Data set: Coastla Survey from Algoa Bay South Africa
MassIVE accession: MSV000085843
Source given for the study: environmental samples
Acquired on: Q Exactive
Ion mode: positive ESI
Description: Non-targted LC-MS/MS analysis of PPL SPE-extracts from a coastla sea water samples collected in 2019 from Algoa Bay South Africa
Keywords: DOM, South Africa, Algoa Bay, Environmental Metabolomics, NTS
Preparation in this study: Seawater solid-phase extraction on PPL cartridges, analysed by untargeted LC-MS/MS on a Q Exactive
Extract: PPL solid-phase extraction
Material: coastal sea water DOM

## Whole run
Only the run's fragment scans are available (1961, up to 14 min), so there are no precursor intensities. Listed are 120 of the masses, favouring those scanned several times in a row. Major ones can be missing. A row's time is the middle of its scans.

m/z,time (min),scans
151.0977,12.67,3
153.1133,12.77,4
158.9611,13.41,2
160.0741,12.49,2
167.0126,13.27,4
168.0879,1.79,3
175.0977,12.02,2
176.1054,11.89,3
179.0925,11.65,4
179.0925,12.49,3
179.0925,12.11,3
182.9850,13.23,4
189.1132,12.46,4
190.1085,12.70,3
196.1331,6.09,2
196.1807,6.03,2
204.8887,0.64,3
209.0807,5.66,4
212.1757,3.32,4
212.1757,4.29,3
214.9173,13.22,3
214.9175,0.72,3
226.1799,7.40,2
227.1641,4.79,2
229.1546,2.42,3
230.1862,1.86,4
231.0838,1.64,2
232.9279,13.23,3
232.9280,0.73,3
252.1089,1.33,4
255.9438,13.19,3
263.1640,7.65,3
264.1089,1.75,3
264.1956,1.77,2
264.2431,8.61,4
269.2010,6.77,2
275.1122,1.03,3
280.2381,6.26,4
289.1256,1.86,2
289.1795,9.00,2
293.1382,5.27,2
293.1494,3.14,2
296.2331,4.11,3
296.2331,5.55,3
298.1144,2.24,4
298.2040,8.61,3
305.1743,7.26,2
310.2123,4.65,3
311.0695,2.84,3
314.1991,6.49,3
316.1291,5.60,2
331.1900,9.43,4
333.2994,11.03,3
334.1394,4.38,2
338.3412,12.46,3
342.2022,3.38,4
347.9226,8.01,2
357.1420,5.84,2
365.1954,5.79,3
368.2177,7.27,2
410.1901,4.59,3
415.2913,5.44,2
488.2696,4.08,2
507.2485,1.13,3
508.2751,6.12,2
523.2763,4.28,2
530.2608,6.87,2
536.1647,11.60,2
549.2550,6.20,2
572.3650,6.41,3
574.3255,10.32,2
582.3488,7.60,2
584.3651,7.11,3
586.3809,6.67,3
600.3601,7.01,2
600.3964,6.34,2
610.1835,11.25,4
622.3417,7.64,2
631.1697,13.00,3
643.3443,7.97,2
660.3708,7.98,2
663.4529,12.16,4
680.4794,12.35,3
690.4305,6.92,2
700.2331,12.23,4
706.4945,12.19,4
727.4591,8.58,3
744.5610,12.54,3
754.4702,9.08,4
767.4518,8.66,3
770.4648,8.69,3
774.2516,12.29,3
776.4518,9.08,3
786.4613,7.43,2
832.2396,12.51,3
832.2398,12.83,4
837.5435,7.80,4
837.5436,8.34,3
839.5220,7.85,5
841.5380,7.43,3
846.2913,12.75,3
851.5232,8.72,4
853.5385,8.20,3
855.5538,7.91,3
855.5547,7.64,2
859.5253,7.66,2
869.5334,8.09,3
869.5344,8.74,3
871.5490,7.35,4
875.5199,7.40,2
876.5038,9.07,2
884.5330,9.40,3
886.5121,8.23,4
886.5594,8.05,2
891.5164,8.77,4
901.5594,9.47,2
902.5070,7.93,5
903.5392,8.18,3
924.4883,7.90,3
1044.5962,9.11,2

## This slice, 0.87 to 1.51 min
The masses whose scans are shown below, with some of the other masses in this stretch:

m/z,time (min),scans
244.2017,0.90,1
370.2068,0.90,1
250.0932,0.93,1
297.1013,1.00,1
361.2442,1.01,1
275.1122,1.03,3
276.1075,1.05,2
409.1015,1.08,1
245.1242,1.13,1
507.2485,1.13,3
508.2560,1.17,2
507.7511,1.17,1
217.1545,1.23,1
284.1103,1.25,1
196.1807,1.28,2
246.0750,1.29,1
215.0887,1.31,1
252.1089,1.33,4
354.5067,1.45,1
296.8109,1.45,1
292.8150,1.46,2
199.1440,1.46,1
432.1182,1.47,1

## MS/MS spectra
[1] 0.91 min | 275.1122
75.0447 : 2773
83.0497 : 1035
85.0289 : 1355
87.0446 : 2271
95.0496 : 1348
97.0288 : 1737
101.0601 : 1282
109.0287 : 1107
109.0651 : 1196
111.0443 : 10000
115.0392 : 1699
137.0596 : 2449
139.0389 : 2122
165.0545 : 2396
Likely formula C12H18O7 ([M+H]+, ion C12H19O7+). (p = 0.89).
Annotated peaks:
75.0447: C3H7O2+
83.0497: C5H7O+
85.0289: C4H5O2+
87.0446: C4H7O2+
95.0496: C6H7O+
97.0288: C5H5O2+
101.0601: C5H9O2+
109.0287: C6H5O2+
109.0651: C7H9O+
111.0443: C6H7O2+
115.0392: C5H7O3+
137.0596: C8H9O2+
139.0389: C7H7O3+
165.0545: C9H9O3+

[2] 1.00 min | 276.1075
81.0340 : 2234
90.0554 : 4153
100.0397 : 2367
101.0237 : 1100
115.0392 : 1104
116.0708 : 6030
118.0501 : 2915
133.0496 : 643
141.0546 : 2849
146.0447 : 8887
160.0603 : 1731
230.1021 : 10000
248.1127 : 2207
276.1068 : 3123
The ion is C11H18NO7+. (p = 1.00).
Annotated peaks:
81.0340: C5H5O+
90.0554: C3H8NO2+
100.0397: C4H6NO2+
101.0237: C4H5O3+
115.0392: C5H7O3+
116.0708: C5H10NO2+
118.0501: C4H8NO3+
133.0496: C5H9O4+
141.0546: C7H9O3+
146.0447: C5H8NO4+
160.0603: C6H10NO4+
230.1021: C10H16NO5+ loss of CH2O2
248.1127: C10H18NO6+ loss of CO
276.1068: C11H18NO7+ precursor

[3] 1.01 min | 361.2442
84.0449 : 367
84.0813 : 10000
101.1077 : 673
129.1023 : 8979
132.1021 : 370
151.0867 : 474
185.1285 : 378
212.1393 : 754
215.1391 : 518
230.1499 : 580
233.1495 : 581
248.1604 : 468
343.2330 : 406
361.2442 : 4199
Likely formula C16H32N4O5 ([M+H]+, ion C16H33N4O5+). (p = 0.96).
Annotated peaks:
84.0813: C5H10N+
101.1077: C5H13N2+
129.1023: C6H13N2O+
151.0867: C8H11N2O+
212.1393: C10H18N3O2+
215.1391: C10H19N2O3+
230.1499: C10H20N3O3+
233.1495: C10H21N2O4+
248.1604: C10H22N3O4+
361.2442: C16H33N4O5+ precursor
Chance of each structure for C16H32N4O5 [M+H]+:
Thr-Lys-Leu, CC(C)CC(NC(=O)C(CCCCN)NC(=O)C(N)C(C)O)C(=O)O (0.27)
Thr-Lys-Ile, CCC(C)C(NC(=O)C(CCCCN)NC(=O)C(N)C(C)O)C(=O)O (0.05)
not listed (0.68)

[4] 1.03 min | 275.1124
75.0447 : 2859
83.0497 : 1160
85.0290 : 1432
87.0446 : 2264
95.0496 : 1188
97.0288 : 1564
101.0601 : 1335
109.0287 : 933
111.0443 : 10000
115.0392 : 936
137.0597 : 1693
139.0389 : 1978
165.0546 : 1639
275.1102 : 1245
Likely formula C12H18O7 ([M+H]+, ion C12H19O7+). (p = 0.89).
Annotated peaks:
75.0447: C3H7O2+
83.0497: C5H7O+
85.0290: C4H5O2+
87.0446: C4H7O2+
95.0496: C6H7O+
97.0288: C5H5O2+
101.0601: C5H9O2+
109.0287: C6H5O2+
111.0443: C6H7O2+
115.0392: C5H7O3+
137.0597: C8H9O2+
139.0389: C7H7O3+
165.0546: C9H9O3+
275.1102: C12H19O7+ precursor

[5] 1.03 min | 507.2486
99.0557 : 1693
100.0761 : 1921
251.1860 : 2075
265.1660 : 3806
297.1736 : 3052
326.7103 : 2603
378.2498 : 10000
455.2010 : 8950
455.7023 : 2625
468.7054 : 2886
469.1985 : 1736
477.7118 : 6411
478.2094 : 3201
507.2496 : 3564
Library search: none. No confident formula. Small ions: 100.0761 C5H10NO+, 99.0557 C4H7N2O+.

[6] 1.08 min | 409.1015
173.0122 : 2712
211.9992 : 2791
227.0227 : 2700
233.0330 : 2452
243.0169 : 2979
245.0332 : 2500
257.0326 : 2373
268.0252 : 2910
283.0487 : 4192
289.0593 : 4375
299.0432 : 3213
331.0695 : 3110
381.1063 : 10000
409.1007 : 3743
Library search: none. No confident formula.

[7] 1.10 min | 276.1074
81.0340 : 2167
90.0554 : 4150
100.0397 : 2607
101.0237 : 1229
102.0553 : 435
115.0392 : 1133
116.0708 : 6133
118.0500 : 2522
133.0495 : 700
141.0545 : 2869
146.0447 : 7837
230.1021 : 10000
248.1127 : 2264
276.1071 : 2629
The ion is C11H18NO7+. (p = 1.00).
Annotated peaks:
81.0340: C5H5O+
90.0554: C3H8NO2+
100.0397: C4H6NO2+
101.0237: C4H5O3+
102.0553: C4H8NO2+
115.0392: C5H7O3+
116.0708: C5H10NO2+
118.0500: C4H8NO3+
133.0495: C5H9O4+
141.0545: C7H9O3+
146.0447: C5H8NO4+
230.1021: C10H16NO5+ loss of CH2O2
248.1127: C10H18NO6+ loss of CO
276.1071: C11H18NO7+ precursor

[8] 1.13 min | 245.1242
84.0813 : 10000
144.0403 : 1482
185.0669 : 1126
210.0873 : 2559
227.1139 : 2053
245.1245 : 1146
Likely formula C9H16N4O4 ([M+H]+, ion C9H17N4O4+). (p = 0.83).
Annotated peaks:
84.0813: C5H10N+
144.0403: C4H6N3O3+
185.0669: C6H9N4O3+ loss of C3H8O
210.0873: C9H12N3O3+ loss of H2O + NH3
227.1139: C9H15N4O3+ loss of H2O
245.1245: C9H17N4O4+ precursor

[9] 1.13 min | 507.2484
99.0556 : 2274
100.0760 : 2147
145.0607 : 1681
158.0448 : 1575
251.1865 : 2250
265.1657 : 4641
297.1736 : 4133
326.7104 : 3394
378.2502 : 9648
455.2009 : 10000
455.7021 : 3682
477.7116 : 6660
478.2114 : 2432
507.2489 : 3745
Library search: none. No confident formula. Small ions: 145.0607 C5H9N2O3+, 100.0760 C5H10NO+, 99.0556 C4H7N2O+.

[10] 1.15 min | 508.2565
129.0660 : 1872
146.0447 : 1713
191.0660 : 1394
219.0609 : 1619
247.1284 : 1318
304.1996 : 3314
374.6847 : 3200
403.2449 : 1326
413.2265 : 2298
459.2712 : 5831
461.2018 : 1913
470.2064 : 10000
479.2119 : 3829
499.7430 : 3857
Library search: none. No confident formula. Small ions: 129.0660 C5H9N2O2+.

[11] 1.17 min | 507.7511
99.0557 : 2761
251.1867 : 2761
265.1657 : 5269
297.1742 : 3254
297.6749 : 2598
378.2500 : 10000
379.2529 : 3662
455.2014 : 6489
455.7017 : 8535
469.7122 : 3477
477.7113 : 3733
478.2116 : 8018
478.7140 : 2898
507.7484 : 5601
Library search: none. No confident formula. Small ions: 99.0557 C4H7N2O+.

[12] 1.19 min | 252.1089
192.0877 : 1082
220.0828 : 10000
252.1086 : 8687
The ion is C10H14N5O3+. (p = 0.99).
Annotated peaks:
192.0877: C8H10N5O+ loss of C2H4O2
220.0828: C9H10N5O2+ loss of CH4O
252.1086: C10H14N5O3+ precursor

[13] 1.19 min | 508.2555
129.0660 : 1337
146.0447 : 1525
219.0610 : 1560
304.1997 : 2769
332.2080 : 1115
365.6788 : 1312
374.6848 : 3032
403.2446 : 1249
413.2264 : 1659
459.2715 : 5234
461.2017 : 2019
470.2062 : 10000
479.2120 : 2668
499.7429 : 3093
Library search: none. No confident formula. Small ions: 129.0660 C5H9N2O2+.

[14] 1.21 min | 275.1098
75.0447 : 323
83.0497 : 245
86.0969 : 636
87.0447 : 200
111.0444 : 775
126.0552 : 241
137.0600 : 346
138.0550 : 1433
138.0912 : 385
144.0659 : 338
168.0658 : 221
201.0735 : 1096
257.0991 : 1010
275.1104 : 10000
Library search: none. No confident formula. Mass differences fit H2O to 257.0991. Small ions: 168.0658 C8H10NO3+, 138.0550 C7H8NO2+, 126.0552 C6H8NO2+, 111.0444 C6H7O2+, 87.0447 C4H7O2+, 83.0497 C5H7O+, 75.0447 C3H7O2+.

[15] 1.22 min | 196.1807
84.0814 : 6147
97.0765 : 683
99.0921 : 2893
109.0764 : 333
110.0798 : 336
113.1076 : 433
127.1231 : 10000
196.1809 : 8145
The ion is C11H22N3+. (p = 0.99).
Annotated peaks:
84.0814: C5H10N+
97.0765: C5H9N2+ loss of C6H13N
99.0921: C5H11N2+ loss of C6H11N
113.1076: C6H13N2+ loss of C5H9N
127.1231: C7H15N2+ loss of C4H7N
196.1809: C11H22N3+ precursor

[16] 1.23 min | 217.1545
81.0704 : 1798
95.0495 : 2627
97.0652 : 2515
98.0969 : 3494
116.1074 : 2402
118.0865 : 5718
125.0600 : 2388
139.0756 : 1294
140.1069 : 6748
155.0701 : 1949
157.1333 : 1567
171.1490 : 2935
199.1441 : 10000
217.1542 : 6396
Likely formula C10H20N2O3 ([M+H]+, ion C10H21N2O3+). (p = 0.86).
Annotated peaks:
81.0704: C6H9+
95.0495: C6H7O+
97.0652: C6H9O+
98.0969: C6H12N+
116.1074: C6H14NO+
118.0865: C5H12NO2+ loss of C5H9NO
125.0600: C7H9O2+
139.0756: C8H11O2+
140.1069: C8H14NO+ loss of C2H7NO2
157.1333: C8H17N2O+ loss of C2H4O2
171.1490: C9H19N2O+ loss of CH2O2
199.1441: C10H19N2O2+ loss of H2O
217.1542: C10H21N2O3+ precursor

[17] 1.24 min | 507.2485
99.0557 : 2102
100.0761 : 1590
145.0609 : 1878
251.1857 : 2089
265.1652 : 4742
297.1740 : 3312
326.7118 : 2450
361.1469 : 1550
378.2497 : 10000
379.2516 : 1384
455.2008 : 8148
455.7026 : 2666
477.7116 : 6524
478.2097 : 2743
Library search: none. No confident formula. Small ions: 145.0609 C5H9N2O3+, 100.0761 C5H10NO+, 99.0557 C4H7N2O+.

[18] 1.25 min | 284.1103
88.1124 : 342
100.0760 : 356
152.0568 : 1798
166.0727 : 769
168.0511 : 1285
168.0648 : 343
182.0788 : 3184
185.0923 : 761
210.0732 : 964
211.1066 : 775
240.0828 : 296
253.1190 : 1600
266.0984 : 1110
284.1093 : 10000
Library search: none. No confident formula. Small ions: 166.0727 C6H8N5O+, 100.0760 C5H10NO+, 88.1124 C5H14N+.

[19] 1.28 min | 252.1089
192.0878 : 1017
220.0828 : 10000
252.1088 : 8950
The ion is C10H14N5O3+. (p = 0.99).
Annotated peaks:
192.0878: C8H10N5O+ loss of C2H4O2
220.0828: C9H10N5O2+ loss of CH4O
252.1088: C10H14N5O3+ precursor

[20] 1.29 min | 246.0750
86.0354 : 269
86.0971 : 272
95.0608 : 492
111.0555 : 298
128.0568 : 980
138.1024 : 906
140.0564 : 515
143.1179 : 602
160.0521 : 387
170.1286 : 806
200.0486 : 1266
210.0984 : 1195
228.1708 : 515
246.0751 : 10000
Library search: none. No confident formula. Mass differences fit HCl to 210.0984. Small ions: 138.1024 C7H12N3+, 111.0555 C5H7N2O+, 95.0608 C5H7N2+, 86.0971 C5H12N+. Possible markers: 86.0971 (leucine or isoleucine immonium).

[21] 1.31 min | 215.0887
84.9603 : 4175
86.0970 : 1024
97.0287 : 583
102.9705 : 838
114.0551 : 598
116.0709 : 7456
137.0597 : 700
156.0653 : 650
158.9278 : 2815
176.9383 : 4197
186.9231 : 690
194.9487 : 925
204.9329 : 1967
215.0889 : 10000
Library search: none. No confident formula.

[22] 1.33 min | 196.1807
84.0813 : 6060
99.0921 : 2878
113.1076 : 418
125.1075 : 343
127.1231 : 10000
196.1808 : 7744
The ion is C11H22N3+. (p = 0.99).
Annotated peaks:
84.0813: C5H10N+
99.0921: C5H11N2+ loss of C6H11N
113.1076: C6H13N2+ loss of C5H9N
127.1231: C7H15N2+ loss of C4H7N
196.1808: C11H22N3+ precursor

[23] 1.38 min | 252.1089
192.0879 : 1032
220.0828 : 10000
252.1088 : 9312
The ion is C10H14N5O3+. (p = 0.99).
Annotated peaks:
192.0879: C8H10N5O+ loss of C2H4O2
220.0828: C9H10N5O2+ loss of CH4O
252.1088: C10H14N5O3+ precursor

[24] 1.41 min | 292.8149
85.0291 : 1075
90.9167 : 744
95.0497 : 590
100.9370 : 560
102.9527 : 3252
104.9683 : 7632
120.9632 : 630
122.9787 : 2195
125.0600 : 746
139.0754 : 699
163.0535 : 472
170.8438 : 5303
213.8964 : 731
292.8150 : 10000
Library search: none. No confident formula. Small ions: 85.0291 C4H5O2+.

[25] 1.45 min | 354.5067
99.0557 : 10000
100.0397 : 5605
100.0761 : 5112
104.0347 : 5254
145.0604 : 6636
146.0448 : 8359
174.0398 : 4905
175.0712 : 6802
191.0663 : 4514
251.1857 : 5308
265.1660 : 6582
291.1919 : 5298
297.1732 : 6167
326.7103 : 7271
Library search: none. No confident formula. Small ions: 104.0347 C3H6NO3+, 100.0761 C5H10NO+, 100.0397 C4H6NO2+, 99.0557 C4H7N2O+.

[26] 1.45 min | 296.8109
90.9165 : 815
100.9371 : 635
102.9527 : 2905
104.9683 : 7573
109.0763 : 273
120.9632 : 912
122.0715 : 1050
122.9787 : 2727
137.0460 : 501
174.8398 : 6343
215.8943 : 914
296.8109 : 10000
Likely inorganic or metal-containing ion. (p = 0.65)

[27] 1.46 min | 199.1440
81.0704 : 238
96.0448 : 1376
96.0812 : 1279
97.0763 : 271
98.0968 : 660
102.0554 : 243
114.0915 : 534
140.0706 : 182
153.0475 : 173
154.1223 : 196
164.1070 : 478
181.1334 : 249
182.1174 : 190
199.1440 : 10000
The ion is C10H19N2O2+. (p = 0.94).
Annotated peaks:
81.0704: C6H9+
96.0448: C5H6NO+
96.0812: C6H10N+
97.0763: C5H9N2+
98.0968: C6H12N+
102.0554: C4H8NO2+ loss of C6H11N
114.0915: C6H12NO+ loss of C4H7NO
140.0706: C7H10NO2+ loss of C3H9N
154.1223: C9H16NO+ loss of CH3NO
164.1070: C10H14NO+ loss of H2O + NH3
181.1334: C10H17N2O+ loss of H2O
182.1174: C10H16NO2+ loss of NH3
199.1440: C10H19N2O2+ precursor

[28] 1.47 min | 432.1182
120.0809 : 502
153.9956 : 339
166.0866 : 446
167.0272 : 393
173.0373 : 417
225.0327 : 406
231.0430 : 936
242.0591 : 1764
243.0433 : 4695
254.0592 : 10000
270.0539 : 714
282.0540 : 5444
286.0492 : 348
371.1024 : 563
Reads as iron adduct ion (FeC16H28N2O8+). (p = 0.56)

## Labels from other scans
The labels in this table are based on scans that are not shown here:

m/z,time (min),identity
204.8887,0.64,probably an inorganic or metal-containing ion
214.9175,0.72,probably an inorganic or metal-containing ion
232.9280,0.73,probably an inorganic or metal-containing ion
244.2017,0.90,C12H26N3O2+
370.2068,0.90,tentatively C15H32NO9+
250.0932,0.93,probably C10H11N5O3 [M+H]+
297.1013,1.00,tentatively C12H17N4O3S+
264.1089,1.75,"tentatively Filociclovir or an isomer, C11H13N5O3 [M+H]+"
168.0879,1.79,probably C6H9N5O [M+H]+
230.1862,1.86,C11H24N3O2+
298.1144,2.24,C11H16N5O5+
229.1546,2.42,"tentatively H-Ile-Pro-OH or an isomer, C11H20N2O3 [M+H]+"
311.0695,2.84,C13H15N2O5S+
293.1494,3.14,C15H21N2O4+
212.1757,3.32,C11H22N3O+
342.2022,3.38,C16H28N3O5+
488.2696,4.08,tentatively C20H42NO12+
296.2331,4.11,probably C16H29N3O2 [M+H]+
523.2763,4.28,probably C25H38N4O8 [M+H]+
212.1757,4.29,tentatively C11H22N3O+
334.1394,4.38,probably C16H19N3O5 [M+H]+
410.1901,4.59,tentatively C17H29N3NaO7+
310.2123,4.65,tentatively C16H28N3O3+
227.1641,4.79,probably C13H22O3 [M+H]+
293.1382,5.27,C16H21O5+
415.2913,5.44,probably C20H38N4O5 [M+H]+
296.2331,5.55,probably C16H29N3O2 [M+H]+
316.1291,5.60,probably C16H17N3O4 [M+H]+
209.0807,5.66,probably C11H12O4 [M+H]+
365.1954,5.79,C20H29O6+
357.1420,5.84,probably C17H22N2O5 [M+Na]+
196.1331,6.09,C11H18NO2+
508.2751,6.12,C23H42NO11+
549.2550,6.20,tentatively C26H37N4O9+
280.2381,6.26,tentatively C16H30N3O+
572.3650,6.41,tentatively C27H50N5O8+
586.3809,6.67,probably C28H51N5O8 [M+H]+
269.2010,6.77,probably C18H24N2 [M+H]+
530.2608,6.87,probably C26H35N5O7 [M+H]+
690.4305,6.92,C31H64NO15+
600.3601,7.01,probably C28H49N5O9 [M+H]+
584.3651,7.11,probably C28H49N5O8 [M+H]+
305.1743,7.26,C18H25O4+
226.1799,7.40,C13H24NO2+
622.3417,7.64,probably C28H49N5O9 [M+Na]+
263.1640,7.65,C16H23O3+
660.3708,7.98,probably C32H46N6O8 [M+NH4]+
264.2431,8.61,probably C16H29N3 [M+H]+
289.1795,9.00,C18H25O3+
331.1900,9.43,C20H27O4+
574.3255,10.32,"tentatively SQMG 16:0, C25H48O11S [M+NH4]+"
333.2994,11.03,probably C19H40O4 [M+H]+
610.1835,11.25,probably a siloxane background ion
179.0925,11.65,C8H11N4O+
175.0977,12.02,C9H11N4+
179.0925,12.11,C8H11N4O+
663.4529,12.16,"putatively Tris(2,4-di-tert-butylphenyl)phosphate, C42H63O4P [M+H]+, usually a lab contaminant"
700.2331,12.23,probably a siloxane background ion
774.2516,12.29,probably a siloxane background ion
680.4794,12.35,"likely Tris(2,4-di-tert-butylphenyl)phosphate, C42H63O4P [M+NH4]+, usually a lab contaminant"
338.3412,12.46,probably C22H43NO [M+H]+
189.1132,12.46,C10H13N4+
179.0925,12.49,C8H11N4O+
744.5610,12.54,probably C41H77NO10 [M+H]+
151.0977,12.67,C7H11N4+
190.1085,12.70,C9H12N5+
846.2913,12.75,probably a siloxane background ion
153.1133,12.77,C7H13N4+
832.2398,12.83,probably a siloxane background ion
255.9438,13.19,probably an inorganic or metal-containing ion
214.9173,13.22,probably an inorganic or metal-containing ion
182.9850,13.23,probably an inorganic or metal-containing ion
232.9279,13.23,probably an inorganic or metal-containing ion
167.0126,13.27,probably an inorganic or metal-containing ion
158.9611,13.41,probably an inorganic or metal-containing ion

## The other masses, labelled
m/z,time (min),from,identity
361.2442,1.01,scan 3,probably C16H32N4O5 [M+H]+
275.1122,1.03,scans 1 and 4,probably C12H18O7 [M+H]+
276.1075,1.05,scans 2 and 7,C11H18NO7+
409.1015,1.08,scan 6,unknown
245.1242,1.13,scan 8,probably C9H16N4O4 [M+H]+
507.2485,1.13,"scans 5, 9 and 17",unknown
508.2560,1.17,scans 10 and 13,unknown
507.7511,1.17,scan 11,unknown
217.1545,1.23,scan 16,probably C10H20N2O3 [M+H]+
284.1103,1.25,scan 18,unknown
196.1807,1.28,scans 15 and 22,C11H22N3+
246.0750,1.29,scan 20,unknown
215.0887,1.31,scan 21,unknown
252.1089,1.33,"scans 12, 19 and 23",C10H14N5O3+
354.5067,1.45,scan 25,unknown
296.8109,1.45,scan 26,probably an inorganic or metal-containing ion
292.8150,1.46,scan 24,unknown
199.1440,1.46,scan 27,C10H19N2O2+
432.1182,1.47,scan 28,probably an iron adduct ion
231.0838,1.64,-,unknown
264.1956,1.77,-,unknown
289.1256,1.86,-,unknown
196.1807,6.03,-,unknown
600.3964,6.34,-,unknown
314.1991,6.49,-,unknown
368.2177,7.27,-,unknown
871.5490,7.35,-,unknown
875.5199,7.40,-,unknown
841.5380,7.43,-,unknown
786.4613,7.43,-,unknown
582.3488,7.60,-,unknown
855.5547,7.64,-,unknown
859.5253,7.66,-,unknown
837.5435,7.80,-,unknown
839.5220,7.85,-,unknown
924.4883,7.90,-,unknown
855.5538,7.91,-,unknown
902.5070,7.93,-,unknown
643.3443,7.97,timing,probably [M+H]+ of the molecule that gives 660.3708 (C32H46N6O8)
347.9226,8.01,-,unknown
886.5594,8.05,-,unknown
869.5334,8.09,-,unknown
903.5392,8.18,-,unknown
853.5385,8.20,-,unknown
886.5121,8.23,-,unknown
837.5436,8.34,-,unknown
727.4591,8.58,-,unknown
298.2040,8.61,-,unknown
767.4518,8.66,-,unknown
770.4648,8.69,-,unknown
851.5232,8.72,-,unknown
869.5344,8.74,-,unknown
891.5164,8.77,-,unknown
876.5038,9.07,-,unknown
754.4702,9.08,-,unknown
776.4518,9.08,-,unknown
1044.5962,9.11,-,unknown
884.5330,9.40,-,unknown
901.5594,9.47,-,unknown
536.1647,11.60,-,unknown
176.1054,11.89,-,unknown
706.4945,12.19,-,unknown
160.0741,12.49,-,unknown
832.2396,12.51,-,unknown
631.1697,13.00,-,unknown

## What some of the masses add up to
- At 7.98 min, 2 masses probably come from one molecule, C32H46N6O8: 660.3708 [M+NH4]+ and 643.3443 [M+H]+.